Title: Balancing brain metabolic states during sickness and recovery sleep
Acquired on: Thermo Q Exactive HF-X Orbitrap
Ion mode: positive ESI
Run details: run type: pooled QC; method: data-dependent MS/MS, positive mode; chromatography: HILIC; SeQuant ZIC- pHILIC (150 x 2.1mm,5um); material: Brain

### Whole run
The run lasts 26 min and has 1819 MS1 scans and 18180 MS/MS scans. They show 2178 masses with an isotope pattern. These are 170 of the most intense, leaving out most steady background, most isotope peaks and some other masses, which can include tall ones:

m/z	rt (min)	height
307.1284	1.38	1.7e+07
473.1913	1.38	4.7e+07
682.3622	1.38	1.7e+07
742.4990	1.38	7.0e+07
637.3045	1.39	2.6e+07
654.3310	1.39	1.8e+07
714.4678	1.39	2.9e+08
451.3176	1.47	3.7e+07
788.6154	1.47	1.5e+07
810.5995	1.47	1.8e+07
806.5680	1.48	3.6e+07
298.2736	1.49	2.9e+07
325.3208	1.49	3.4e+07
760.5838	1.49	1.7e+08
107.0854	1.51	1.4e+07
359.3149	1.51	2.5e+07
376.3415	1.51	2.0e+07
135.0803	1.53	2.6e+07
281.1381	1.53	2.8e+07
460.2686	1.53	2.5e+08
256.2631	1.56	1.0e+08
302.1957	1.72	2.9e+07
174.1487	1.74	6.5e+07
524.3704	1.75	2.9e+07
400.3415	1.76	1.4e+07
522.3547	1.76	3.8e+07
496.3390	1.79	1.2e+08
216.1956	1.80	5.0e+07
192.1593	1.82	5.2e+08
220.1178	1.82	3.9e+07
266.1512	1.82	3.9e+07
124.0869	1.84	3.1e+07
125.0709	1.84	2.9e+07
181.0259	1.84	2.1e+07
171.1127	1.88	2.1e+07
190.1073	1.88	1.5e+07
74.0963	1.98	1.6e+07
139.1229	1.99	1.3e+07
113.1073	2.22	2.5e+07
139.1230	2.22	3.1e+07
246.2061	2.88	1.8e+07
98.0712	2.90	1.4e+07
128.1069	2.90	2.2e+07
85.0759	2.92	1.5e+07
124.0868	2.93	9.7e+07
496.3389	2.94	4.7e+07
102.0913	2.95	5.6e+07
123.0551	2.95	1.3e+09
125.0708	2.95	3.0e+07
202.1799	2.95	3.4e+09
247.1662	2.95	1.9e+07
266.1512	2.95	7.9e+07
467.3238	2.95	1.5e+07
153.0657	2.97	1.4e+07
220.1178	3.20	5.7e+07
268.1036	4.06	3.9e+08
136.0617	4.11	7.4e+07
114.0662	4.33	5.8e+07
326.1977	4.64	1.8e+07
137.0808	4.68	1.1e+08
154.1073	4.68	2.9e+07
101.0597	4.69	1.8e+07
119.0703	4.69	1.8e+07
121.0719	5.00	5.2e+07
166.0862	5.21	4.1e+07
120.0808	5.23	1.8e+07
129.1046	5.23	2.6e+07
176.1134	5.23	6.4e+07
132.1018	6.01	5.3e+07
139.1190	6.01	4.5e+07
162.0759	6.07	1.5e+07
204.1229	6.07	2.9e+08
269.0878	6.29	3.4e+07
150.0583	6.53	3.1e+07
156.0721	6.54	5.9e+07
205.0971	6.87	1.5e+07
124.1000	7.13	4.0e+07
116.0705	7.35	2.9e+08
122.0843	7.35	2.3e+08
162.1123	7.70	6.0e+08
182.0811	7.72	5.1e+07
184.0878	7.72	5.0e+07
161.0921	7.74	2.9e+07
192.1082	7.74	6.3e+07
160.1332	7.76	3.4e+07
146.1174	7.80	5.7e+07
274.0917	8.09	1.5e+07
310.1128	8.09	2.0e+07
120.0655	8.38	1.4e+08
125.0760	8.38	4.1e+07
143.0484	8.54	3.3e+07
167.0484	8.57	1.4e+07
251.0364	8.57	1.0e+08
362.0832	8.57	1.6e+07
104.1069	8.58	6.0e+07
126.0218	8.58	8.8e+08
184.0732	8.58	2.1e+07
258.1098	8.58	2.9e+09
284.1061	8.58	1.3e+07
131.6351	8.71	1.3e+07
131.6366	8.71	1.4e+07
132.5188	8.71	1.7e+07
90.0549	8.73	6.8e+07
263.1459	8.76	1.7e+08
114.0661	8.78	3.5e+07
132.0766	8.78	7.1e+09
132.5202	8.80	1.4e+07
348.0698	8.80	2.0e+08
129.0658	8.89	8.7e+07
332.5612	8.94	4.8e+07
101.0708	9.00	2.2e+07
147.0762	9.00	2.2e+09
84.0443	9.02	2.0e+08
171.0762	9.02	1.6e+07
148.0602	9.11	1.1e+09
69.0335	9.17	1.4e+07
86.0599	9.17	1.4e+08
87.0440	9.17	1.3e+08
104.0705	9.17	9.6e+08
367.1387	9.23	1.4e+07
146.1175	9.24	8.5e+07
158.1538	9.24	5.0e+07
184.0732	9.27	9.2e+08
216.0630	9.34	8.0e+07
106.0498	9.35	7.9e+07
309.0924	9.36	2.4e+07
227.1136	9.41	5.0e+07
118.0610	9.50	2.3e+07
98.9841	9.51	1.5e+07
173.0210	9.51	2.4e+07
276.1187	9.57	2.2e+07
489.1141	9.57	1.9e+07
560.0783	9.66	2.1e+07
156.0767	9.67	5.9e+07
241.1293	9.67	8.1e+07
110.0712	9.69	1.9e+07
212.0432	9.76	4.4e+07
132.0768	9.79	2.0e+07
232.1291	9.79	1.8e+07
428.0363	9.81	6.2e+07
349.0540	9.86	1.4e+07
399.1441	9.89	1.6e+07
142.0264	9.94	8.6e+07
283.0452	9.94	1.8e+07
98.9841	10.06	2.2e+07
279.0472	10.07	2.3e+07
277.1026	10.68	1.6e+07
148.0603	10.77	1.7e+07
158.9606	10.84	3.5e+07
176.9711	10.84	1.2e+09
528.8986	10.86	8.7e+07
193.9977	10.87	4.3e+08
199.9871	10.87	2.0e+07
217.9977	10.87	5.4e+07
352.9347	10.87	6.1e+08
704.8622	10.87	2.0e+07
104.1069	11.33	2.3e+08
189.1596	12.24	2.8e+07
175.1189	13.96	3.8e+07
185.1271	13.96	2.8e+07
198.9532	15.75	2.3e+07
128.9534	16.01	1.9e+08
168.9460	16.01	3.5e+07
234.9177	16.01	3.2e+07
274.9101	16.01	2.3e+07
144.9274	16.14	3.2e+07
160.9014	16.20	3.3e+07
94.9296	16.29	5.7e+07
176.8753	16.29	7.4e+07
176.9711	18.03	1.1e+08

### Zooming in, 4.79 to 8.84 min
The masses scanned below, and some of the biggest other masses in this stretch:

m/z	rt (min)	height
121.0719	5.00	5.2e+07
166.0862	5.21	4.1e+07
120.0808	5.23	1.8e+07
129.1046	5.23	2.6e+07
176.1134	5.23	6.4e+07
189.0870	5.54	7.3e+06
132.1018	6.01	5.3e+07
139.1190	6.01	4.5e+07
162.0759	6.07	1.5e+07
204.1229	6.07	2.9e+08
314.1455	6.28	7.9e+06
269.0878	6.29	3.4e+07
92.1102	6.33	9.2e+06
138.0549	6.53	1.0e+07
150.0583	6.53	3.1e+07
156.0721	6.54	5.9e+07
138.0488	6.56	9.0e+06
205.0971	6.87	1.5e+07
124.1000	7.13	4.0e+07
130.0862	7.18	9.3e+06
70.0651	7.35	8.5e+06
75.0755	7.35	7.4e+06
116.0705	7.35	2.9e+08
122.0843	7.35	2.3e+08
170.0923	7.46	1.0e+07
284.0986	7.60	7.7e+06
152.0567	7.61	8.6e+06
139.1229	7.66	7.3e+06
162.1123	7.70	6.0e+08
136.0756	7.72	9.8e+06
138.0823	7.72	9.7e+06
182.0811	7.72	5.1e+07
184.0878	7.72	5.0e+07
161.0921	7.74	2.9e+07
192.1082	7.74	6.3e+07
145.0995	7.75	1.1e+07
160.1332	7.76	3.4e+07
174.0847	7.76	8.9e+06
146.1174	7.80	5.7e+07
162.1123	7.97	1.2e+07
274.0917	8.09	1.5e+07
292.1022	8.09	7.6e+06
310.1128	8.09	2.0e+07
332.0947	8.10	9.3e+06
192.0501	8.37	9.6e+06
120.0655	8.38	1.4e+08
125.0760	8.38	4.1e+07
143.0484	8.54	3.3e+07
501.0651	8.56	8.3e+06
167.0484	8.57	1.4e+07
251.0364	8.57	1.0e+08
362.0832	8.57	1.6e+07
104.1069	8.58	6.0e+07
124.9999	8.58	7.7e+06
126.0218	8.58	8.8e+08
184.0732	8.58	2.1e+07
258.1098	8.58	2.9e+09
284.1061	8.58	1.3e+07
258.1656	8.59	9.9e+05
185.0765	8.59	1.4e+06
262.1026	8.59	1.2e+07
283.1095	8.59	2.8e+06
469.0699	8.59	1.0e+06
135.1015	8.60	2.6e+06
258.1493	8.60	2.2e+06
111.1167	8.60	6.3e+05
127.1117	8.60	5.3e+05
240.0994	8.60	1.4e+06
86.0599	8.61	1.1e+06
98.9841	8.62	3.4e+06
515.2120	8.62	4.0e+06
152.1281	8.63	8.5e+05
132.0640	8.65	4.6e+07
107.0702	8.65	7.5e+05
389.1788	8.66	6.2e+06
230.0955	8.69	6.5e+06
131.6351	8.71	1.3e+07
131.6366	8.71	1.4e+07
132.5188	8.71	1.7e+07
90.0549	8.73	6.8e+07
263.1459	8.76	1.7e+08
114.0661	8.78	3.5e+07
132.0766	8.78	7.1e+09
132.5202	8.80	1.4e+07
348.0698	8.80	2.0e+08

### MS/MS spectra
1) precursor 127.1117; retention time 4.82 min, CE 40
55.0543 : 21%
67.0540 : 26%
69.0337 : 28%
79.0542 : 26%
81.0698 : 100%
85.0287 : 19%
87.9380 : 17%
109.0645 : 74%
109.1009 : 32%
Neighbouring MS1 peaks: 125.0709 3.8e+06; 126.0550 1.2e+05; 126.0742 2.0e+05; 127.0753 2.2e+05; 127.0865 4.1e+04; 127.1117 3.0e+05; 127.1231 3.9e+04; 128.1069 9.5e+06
Ion formula C8H15O+; adduct and structure open. Possibly formed in the source. Estimated probability 1.00.
Peaks: 55.0543: C4H7+ (loss of C4H8O) | 67.0540: C5H7+ (loss of C3H8O) | 69.0337: C4H5O+ (loss of C4H10) | 79.0542: C6H7+ | 81.0698: C6H9+ (loss of C2H6O) | 109.1009: C8H13+ (loss of H2O)

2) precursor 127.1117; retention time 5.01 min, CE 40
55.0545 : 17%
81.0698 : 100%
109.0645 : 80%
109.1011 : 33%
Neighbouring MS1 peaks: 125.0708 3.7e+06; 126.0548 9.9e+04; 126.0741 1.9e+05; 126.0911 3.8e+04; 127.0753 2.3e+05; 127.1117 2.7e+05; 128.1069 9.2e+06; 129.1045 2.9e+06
Ion formula C8H15O+; adduct and structure open. Possibly formed in the source. Estimated probability 1.00.
Peaks: 55.0545: C4H7+ (loss of C4H8O) | 81.0698: C6H9+ (loss of C2H6O) | 109.1011: C8H13+ (loss of H2O)

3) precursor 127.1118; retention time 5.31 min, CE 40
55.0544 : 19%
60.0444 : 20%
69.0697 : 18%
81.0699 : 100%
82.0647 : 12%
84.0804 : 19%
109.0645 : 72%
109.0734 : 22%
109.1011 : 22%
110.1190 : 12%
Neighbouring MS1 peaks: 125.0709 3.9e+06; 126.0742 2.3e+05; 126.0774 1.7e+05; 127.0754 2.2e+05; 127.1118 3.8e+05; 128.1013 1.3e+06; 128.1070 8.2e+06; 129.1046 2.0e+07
Precursor loses H2O to 109.1011, C2H6O to 81.0699. Low-mass fragments fit 109.1011 C8H13+, 84.0804 C5H10N+, 82.0647 C5H8N+, 81.0699 C6H9+, 69.0697 C5H9+, 55.0544 C4H7+. Often a marker: 84.0804 (lysine or pipecolate immonium); isomers are possible.

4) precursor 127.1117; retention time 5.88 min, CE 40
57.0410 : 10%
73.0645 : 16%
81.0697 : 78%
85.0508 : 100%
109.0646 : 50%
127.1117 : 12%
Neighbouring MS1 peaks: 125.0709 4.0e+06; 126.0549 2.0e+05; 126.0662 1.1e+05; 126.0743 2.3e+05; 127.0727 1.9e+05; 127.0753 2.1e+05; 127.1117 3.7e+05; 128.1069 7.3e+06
Ion formula C8H15O+; adduct and structure open. Possibly formed in the source. The spectrum may be mixed.

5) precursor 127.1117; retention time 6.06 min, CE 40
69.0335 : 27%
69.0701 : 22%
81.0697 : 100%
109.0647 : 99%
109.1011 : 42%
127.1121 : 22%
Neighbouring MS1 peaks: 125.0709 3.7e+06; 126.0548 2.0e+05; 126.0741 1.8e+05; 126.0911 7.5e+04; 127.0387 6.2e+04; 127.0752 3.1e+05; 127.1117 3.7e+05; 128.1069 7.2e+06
Ion formula C8H15O+; adduct and structure open. Possibly formed in the source. Estimated probability 0.99.
Peaks: 69.0335: C4H5O+ (loss of C4H10) | 69.0701: C5H9+ (loss of C3H6O) | 81.0697: C6H9+ (loss of C2H6O) | 109.1011: C8H13+ (loss of H2O) | 127.1121: C8H15O+ precursor

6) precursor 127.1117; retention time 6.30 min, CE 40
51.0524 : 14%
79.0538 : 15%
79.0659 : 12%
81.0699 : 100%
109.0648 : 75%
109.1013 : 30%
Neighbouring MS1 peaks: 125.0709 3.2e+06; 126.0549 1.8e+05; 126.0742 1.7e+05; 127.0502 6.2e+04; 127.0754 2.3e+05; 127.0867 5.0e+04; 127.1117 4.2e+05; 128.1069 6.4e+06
C8H15O+; most likely C8H14O as [M+H]+. No structure assigned. Estimated probability 0.90.
Peaks: 79.0538: C6H7+ | 81.0699: C6H9+ (loss of C2H6O) | 109.1013: C8H13+ (loss of H2O)

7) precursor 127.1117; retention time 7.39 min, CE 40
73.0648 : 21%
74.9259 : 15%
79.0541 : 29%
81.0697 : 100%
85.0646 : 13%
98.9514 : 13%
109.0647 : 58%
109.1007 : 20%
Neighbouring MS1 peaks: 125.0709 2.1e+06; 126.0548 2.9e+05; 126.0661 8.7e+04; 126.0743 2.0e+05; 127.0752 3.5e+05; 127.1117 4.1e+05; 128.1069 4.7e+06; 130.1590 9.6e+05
Ion formula C8H15O+; adduct and structure open. Possibly formed in the source. Estimated probability 1.00.
Peaks: 73.0648: C4H9O+ (loss of C4H6) | 79.0541: C6H7+ | 81.0697: C6H9+ (loss of C2H6O) | 85.0646: C5H9O+ (loss of C3H6) | 109.1007: C8H13+ (loss of H2O)

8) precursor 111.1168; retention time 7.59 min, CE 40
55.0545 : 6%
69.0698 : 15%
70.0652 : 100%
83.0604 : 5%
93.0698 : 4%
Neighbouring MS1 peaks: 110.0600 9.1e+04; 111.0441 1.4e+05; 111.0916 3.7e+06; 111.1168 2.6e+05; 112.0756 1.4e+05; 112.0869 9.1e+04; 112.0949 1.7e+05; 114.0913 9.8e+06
Low-mass fragments fit 69.0698 C5H9+, 55.0545 C4H7+. The spectrum may be mixed.

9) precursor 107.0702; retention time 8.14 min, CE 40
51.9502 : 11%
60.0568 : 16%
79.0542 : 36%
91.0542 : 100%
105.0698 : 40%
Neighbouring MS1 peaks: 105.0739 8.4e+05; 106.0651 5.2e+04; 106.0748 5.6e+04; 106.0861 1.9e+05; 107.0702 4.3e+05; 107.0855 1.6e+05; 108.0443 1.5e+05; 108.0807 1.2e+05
Ion formula C4H11O3+; adduct and structure open. A better scan would help confirm this. Much of the strong signal is not assigned to this ion.

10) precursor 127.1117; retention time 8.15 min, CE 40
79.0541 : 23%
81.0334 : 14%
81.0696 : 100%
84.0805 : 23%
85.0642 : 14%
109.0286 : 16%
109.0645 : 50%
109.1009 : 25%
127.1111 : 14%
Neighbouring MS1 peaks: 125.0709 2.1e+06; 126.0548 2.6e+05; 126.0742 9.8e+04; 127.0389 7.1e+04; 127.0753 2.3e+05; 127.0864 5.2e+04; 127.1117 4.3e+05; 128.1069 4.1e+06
Precursor loses H2O to 109.1009, C3H6 to 85.0642, C2H6O to 81.0696. Low-mass fragments fit 109.1009 C8H13+, 84.0805 C5H10N+, 81.0696 C6H9+. Often a marker: 84.0805 (lysine or pipecolate immonium); isomers are possible.

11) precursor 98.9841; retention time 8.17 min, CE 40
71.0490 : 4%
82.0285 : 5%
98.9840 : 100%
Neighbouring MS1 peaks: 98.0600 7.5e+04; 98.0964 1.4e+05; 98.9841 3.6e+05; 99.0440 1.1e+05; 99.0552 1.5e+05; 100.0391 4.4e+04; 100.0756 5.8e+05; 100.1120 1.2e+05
Tentative composition H4O4P+. Possibly formed in the source.

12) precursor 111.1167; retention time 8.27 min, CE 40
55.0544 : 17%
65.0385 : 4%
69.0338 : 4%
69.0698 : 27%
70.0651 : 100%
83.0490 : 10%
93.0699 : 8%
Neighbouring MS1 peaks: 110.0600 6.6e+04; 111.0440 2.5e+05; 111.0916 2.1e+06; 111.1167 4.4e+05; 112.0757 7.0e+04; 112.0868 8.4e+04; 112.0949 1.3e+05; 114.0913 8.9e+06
Low-mass fragments fit 69.0698 C5H9+, 55.0544 C4H7+. The spectrum may be mixed.

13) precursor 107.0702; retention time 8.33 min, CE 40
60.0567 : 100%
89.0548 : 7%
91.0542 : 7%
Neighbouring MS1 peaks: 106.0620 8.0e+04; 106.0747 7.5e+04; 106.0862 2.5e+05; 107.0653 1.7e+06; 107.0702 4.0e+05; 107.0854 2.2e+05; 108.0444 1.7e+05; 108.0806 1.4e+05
C4H11O3+; most likely C4H10O3 as [M+H]+. No structure assigned. Estimated probability 0.75. The spectrum may be mixed.
Chance of each structure for C4H10O3 [M+H]+: Diethylene glycol, OCCOCCO 44% | 1,2,4-Butanetriol, OCCC(O)CO 12% | 2-methoxypropane-1,1-diol, COC(C)C(O)O 6% | something else 38%

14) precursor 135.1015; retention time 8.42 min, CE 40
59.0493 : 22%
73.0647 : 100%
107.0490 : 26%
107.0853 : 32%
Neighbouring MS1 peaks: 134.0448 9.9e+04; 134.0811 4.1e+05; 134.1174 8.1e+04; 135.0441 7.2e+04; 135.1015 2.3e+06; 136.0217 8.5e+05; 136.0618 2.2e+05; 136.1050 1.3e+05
C6H15O3+; most likely C6H14O3 as [M+H]+. No structure assigned. Estimated probability 0.71. Likely class: Organooxygen compounds.
Peaks: 59.0493: C3H7O+ (loss of C3H8O2) | 73.0647: C4H9O+ (loss of C2H6O2)

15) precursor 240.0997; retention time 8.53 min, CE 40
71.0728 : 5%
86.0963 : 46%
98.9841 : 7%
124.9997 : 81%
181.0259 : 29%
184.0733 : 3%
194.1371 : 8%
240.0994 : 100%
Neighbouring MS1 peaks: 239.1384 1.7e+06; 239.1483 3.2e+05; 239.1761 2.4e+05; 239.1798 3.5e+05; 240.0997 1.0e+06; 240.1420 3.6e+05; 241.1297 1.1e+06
Tentatively C[N+](C)(C)CCOP(=O)(O)OCCC=O or a related isomer (C8H19NO5P, [M]+). Estimated probability 0.50. Likely class: Organic phosphoric acids and derivatives.
Peaks: 86.0963: C5H12N+ | 98.9841: H4O4P+ | 124.9997: C2H6O4P+ | 181.0259: C5H10O5P+ (loss of C3H9N) | 240.0994: C8H19NO5P+ precursor

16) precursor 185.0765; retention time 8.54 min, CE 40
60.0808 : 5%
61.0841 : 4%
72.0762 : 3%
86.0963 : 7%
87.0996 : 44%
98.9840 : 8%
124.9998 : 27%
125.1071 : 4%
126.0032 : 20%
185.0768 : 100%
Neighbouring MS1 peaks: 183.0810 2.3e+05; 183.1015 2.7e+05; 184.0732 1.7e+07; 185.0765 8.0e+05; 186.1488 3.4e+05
Ion formula C5H15NO4P+; adduct and structure open. The selected precursor is its M+1 isotope peak.

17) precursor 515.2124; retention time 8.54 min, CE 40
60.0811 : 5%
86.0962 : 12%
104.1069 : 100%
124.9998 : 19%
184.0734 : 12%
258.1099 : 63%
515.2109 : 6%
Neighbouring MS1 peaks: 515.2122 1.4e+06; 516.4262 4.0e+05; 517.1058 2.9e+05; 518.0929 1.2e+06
Ion formula C16H41N2O12P2+; adduct and structure open. Estimated probability 0.96. Likely class: Glycerophospholipids.
Peaks: 60.0811: C3H10N+ | 86.0962: C5H12N+ | 104.1069: C5H14NO+ | 124.9998: C2H6O4P+ | 184.0734: C5H15NO4P+ | 258.1099: C8H21NO6P+ | 515.2109: C16H41N2O12P2+ precursor

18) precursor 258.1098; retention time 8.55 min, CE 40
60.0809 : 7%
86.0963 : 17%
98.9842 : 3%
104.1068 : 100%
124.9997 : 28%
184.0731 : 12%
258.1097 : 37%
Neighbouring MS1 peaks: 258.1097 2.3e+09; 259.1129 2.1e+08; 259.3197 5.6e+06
[M+H]+, C8H20NO6P, C[N+](C)(C)CCOP(=O)([O-])OCC(O)CO, Glycero-3-phosphocholine [level 2] A positional isomer or stereoisomer could give the same spectrum. (Lipids and lipid-like molecules > Glycerophospholipids).
Peaks: 60.0809: C3H10N+ | 86.0963: C5H12N+ | 98.9842: H4O4P+ | 104.1068: C5H14NO+ | 124.9997: C2H6O4P+ | 184.0731: C5H15NO4P+ (loss of C3H6O2) | 258.1097: C8H21NO6P+ precursor

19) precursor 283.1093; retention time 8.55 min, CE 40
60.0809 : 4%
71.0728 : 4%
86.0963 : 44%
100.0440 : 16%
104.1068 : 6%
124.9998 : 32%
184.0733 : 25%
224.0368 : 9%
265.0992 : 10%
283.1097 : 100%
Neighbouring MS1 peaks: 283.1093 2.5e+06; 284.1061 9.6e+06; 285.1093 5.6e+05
Precursor loses H2O to 265.0992, C3H9N to 224.0368. Low-mass fragments fit 104.1068 C5H14NO+, 86.0963 C5H12N+, 60.0809 C3H10N+.

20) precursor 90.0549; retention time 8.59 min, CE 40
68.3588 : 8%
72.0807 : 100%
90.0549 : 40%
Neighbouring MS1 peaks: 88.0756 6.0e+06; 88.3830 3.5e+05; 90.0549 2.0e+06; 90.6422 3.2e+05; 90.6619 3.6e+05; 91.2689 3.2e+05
Ion formula C3H8NO2+; adduct and structure open. Possibly formed in the source.

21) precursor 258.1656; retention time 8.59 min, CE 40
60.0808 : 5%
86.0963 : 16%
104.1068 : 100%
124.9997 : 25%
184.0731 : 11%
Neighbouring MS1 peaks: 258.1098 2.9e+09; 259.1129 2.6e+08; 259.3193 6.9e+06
Low-mass fragments fit 104.1068 C5H14NO+, 86.0963 C5H12N+, 60.0808 C3H10N+. Often a marker: 104.1068 (choline); isomers are possible. The spectrum may be mixed.

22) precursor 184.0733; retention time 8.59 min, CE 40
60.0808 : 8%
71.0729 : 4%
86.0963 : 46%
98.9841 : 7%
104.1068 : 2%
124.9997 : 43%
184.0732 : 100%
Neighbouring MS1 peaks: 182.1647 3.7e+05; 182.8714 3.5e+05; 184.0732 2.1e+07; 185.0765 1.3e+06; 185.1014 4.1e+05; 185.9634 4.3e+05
Comes out with scan 18, whose fragments include this mass, so it may be a piece formed before the scan. Without that clue: Ion formula C5H15NO4P+; adduct and structure open. Estimated probability 1.00.
Peaks: 60.0808: C3H10N+ | 86.0963: C5H12N+ (loss of H3PO4) | 98.9841: H4O4P+ (loss of C5H11N) | 124.9997: C2H6O4P+ (loss of C3H9N) | 184.0732: C5H15NO4P+ precursor

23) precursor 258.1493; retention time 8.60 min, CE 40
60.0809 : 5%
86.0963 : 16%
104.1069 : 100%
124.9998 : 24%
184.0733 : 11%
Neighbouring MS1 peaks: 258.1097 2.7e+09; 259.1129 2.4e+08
Tentative formulas, best first: C16H20NO2+, score 0.37. Low-mass fragments fit 104.1069 C5H14NO+, 86.0963 C5H12N+, 60.0809 C3H10N+. Often a marker: 104.1069 (choline); isomers are possible. The spectrum may be mixed.

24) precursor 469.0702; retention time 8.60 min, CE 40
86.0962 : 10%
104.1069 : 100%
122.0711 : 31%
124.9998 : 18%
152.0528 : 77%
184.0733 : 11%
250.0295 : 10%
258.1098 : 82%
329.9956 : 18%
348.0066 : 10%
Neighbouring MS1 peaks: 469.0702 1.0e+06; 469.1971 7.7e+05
C14H23N4O8P2S+; most likely C14H22N4O8P2S as [M+H]+. No structure assigned. Estimated probability 0.77. Likely class: Diazines.
Chance of each structure for C14H22N4O8P2S [M+H]+: 2-Hydroxyethyl-ThPP, Cc1ncc(C[n+]2c(C(C)O)sc(CCOP(=O)([O-])OP(=O)(O)O)c2C)c(N)n1 44% | 2-hydroxyethyl dihydrothiachrome diphosphate, CC1=C(CCOP(=O)(O)OP(=O)(O)O)SC2(C(C)O)Nc3nc(C)ncc3CN12 14% | something else 42%
Peaks: 86.0962: C5H12N+ | 104.1069: C5H14NO+ | 122.0711: C6H8N3+ | 124.9998: C2H6O4P+ | 152.0528: C8H10NS+ | 184.0733: C5H15NO4P+ | 329.9956: C8H14NO7P2S+ | 348.0066: C8H16NO8P2S+

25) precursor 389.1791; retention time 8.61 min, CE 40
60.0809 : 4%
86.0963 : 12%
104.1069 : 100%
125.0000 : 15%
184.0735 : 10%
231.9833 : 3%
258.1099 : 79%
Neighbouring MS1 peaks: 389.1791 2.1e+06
Low-mass fragments fit 104.1069 C5H14NO+, 86.0963 C5H12N+. Often a marker: 104.1069 (choline); isomers are possible.

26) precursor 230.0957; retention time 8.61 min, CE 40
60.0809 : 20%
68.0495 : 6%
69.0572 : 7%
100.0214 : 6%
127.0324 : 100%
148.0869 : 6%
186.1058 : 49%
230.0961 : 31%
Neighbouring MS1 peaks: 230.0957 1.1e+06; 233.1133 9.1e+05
[M+H]+, C9H15N3O2S, [N+](C)(C)(C)C(Cc1c[nH]c(=S)[nH]1)C(=O)[O-], Ergothioneine [level 2] Isomers are not excluded. (Organic acids and derivatives > Carboxylic acids and derivatives).
Peaks: 60.0809: C3H10N+ protonated trimethylamine | 68.0495: C4H6N+ | 100.0214: C4H6NS+ | 127.0324: C5H7N2S+ | 186.1058: C8H16N3S+ (loss of CO2) | 230.0961: C9H16N3O2S+ precursor

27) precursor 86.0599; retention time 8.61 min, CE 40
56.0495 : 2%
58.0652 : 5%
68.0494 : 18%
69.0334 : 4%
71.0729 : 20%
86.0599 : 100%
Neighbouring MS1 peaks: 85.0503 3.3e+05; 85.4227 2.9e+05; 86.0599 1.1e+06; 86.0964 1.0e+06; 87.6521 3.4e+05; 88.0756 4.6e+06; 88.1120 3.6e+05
C4H8NO+; most likely C4H7NO as [M+H]+. No structure assigned. Estimated probability 0.78.
Chance of each structure for C4H7NO [M+H]+: 2-Pyrrolidinone, OC1=NCCC1 12% | 2-amino-3-methylcyclopropan-1-one, CC1C(=O)C1N 4% | something else 84%
Peaks: 56.0495: C3H6N+ (loss of CH2O) | 58.0652: C3H8N+ (loss of CO) | 68.0494: C4H6N+ (loss of H2O) | 69.0334: C4H5O+ (loss of NH3) | 86.0599: C4H8NO+ precursor

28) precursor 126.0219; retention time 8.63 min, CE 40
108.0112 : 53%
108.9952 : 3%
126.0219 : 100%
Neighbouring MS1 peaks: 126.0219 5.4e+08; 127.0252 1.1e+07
Ion formula C2H8NO3S+; adduct and structure open. Estimated probability 1.00. Likely class: Organic sulfonic acids and derivatives. Possibly formed in the source.
Peaks: 108.0112: C2H6NO2S+ (loss of H2O) | 108.9952: C2H5O3S+ (loss of NH3) | 126.0219: C2H8NO3S+ precursor

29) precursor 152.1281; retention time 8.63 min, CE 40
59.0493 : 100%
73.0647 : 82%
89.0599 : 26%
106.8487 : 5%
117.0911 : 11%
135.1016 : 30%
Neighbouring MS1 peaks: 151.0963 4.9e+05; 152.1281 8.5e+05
C6H18NO3+; most likely C6H14O3 as [M+NH4]+. No structure assigned. Estimated probability 0.96. Likely class: Organooxygen compounds.
Peaks: 59.0493: C3H7O+ | 73.0647: C4H9O+ | 89.0599: C4H9O2+ | 117.0911: C6H13O2+ (loss of H2O + NH3) | 135.1016: C6H15O3+ (loss of NH3)

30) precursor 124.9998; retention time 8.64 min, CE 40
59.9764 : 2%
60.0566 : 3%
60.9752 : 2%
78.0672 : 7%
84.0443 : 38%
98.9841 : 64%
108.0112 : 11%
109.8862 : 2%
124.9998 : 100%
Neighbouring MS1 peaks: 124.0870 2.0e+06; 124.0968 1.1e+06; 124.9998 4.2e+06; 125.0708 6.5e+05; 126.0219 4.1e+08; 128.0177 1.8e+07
Elutes with scan 18, which has this ion among its fragments, so it may be a piece formed before the scan. Without that clue: Ion formula C2H6O4P+; adduct and structure open. Possibly formed in the source. Estimated probability 0.98.
Peaks: 98.9841: H4O4P+ (loss of C2H2) | 124.9998: C2H6O4P+ precursor

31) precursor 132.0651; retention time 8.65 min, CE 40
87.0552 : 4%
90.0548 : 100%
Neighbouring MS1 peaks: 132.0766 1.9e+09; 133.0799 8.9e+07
C5H10NO3+; most likely C5H9NO3 as [M+H]+. No structure assigned. Estimated probability 0.99. Likely class: Carboxylic acids and derivatives.
Chance of each structure for C5H9NO3 [M+H]+: N-acetylalanine, CC(=O)NC(C)C(=O)O 28% | something else 72%
Peaks: 90.0548: C3H8NO2+ (loss of C2H2O)

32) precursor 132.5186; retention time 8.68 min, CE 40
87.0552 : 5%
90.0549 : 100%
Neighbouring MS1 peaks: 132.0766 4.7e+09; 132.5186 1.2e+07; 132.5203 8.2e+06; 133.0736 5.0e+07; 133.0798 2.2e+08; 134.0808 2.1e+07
Unknown. The spectrum may be mixed.

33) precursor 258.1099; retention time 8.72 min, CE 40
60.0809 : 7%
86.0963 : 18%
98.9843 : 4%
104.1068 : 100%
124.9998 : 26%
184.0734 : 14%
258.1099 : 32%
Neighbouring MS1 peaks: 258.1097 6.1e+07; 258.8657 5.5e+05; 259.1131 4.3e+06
[M+H]+, C8H20NO6P, C[N+](C)(C)CCOP(=O)([O-])OCC(O)CO, Glycero-3-phosphocholine [level 2]. (Lipids and lipid-like molecules > Glycerophospholipids).
Peaks: 60.0809: C3H10N+ | 86.0963: C5H12N+ | 98.9843: H4O4P+ | 104.1068: C5H14NO+ | 124.9998: C2H6O4P+ | 184.0734: C5H15NO4P+ (loss of C3H6O2) | 258.1099: C8H21NO6P+ precursor

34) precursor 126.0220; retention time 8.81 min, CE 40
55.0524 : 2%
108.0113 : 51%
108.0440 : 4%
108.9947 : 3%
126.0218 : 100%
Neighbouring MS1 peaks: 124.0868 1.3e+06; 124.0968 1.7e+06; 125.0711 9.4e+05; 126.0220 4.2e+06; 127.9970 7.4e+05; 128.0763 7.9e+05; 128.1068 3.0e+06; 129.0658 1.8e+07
[M+H]+ of C2H7NO3S: Taurine, NCCS(=O)(=O)O. Estimated probability 0.92. Likely class: Organic sulfonic acids and derivatives.
Chance of each structure for C2H7NO3S [M+H]+: Taurine, NCCS(=O)(=O)O 92% | something else 8%
Peaks: 108.0113: C2H6NO2S+ (loss of H2O) | 108.9947: C2H5O3S+ (loss of NH3) | 126.0218: C2H8NO3S+ precursor

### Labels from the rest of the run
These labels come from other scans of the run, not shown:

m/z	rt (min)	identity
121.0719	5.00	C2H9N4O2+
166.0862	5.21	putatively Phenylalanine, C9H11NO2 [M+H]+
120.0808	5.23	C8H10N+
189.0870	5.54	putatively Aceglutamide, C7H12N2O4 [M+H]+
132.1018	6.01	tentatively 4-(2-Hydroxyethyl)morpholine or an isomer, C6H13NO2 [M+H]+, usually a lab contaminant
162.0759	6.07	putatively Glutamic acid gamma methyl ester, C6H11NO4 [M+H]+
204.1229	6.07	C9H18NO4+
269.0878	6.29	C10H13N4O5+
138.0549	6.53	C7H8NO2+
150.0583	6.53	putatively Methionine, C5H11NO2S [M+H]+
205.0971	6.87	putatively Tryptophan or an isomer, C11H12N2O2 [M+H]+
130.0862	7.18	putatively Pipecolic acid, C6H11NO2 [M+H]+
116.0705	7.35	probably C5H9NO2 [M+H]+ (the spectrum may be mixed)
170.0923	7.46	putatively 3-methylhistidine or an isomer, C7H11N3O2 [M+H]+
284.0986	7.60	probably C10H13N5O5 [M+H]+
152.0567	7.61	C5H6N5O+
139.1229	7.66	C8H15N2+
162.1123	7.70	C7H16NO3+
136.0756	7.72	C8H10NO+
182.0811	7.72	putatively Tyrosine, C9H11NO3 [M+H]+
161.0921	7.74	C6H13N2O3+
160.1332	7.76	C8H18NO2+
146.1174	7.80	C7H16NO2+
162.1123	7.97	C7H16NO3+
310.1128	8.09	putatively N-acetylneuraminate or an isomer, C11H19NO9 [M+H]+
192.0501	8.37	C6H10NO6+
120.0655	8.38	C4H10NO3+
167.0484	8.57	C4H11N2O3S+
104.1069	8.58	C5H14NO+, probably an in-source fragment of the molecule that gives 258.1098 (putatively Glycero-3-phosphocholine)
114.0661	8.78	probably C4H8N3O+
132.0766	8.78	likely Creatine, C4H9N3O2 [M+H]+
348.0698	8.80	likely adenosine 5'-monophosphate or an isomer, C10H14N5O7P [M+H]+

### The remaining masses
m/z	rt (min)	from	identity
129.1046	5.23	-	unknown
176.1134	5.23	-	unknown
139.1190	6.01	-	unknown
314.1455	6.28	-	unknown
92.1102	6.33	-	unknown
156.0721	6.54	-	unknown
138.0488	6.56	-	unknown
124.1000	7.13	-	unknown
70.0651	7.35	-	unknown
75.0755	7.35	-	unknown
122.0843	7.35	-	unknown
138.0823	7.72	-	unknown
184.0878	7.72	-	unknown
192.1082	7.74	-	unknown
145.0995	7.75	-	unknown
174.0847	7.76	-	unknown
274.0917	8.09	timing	probably [M+H-2H2O]+ of the molecule that gives 310.1128 (putatively N-acetylneuraminate or an isomer)
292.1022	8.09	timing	probably [M+H-H2O]+ of the molecule that gives 310.1128 (putatively N-acetylneuraminate or an isomer)
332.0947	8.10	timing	probably [M+Na]+ of the molecule that gives 310.1128 (putatively N-acetylneuraminate or an isomer)
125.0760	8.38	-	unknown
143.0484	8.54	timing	probably [M+NH4]+ of the molecule that gives 126.0218 (Taurine)
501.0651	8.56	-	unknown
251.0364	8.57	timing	probably [2M+H]+ of the molecule that gives 126.0218 (Taurine)
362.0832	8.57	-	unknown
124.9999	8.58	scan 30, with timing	C2H6O4P+, probably an in-source fragment of the molecule that gives 258.1098 (putatively Glycero-3-phosphocholine)
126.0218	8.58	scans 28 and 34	Taurine, C2H7NO3S [M+H]+
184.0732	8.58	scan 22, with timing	C5H15NO4P+, probably an in-source fragment of the molecule that gives 258.1098 (putatively Glycero-3-phosphocholine)
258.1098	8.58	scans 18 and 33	putatively Glycero-3-phosphocholine, C8H20NO6P [M+H]+
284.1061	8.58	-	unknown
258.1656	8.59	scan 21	unknown
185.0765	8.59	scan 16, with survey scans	probably an isotope peak of 184.0732
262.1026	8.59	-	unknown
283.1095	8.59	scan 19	unknown
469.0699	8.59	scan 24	probably C14H22N4O8P2S [M+H]+
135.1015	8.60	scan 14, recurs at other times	probably C6H14O3 [M+H]+ (perhaps background, or a peak's tail)
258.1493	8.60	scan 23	unknown
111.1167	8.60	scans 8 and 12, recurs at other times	unknown (perhaps background, or a peak's tail)
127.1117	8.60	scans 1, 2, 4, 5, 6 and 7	probably C8H14O [M+H]+
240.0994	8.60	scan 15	tentatively C[N+](C)(C)CCOP(=O)(O)OCCC=O or an isomer, C8H19NO5P [M]+
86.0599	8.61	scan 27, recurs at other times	probably C4H7NO [M+H]+ (perhaps background, or a peak's tail)
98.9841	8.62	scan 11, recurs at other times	tentatively H4O4P+ (perhaps background, or a peak's tail)
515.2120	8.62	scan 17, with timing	probably [2M+H]+ of the molecule that gives 258.1098 (putatively Glycero-3-phosphocholine)
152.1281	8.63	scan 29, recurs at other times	probably C6H14O3 [M+NH4]+ (perhaps background, or a peak's tail)
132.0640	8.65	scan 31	probably C5H9NO3 [M+H]+
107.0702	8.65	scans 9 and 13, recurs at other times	probably C4H10O3 [M+H]+ (the spectrum may be mixed) (perhaps background, or a peak's tail)
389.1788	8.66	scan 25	unknown
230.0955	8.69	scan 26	putatively Ergothioneine, C9H15N3O2S [M+H]+
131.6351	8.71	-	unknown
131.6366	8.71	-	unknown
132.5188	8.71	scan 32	unknown
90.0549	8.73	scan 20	probably C3H8NO2+
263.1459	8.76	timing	probably [2M+H]+ of the molecule that gives 132.0766 (likely Creatine)
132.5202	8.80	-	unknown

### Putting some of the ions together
- At 8.09 min, 4 masses probably come from one molecule, putatively N-acetylneuraminate or an isomer (C11H19NO9): 310.1128 [M+H]+, 332.0947 [M+Na]+, 292.1022 [M+H-H2O]+ and 274.0917 [M+H-2H2O]+.
- At 8.58 min, 5 masses probably come from one molecule, putatively Glycero-3-phosphocholine (C8H20NO6P): 258.1098 [M+H]+, 515.2120 [2M+H]+, 104.1069 fragment, 124.9999 fragment and 184.0732 fragment.
- At 8.58 min, 3 masses probably come from one molecule, Taurine (C2H7NO3S): 126.0218 [M+H]+, 143.0484 [M+NH4]+ and 251.0364 [2M+H]+.
- At 8.78 min, 2 masses probably come from one molecule, likely Creatine (C4H9N3O2): 132.0766 [M+H]+ and 263.1459 [2M+H]+.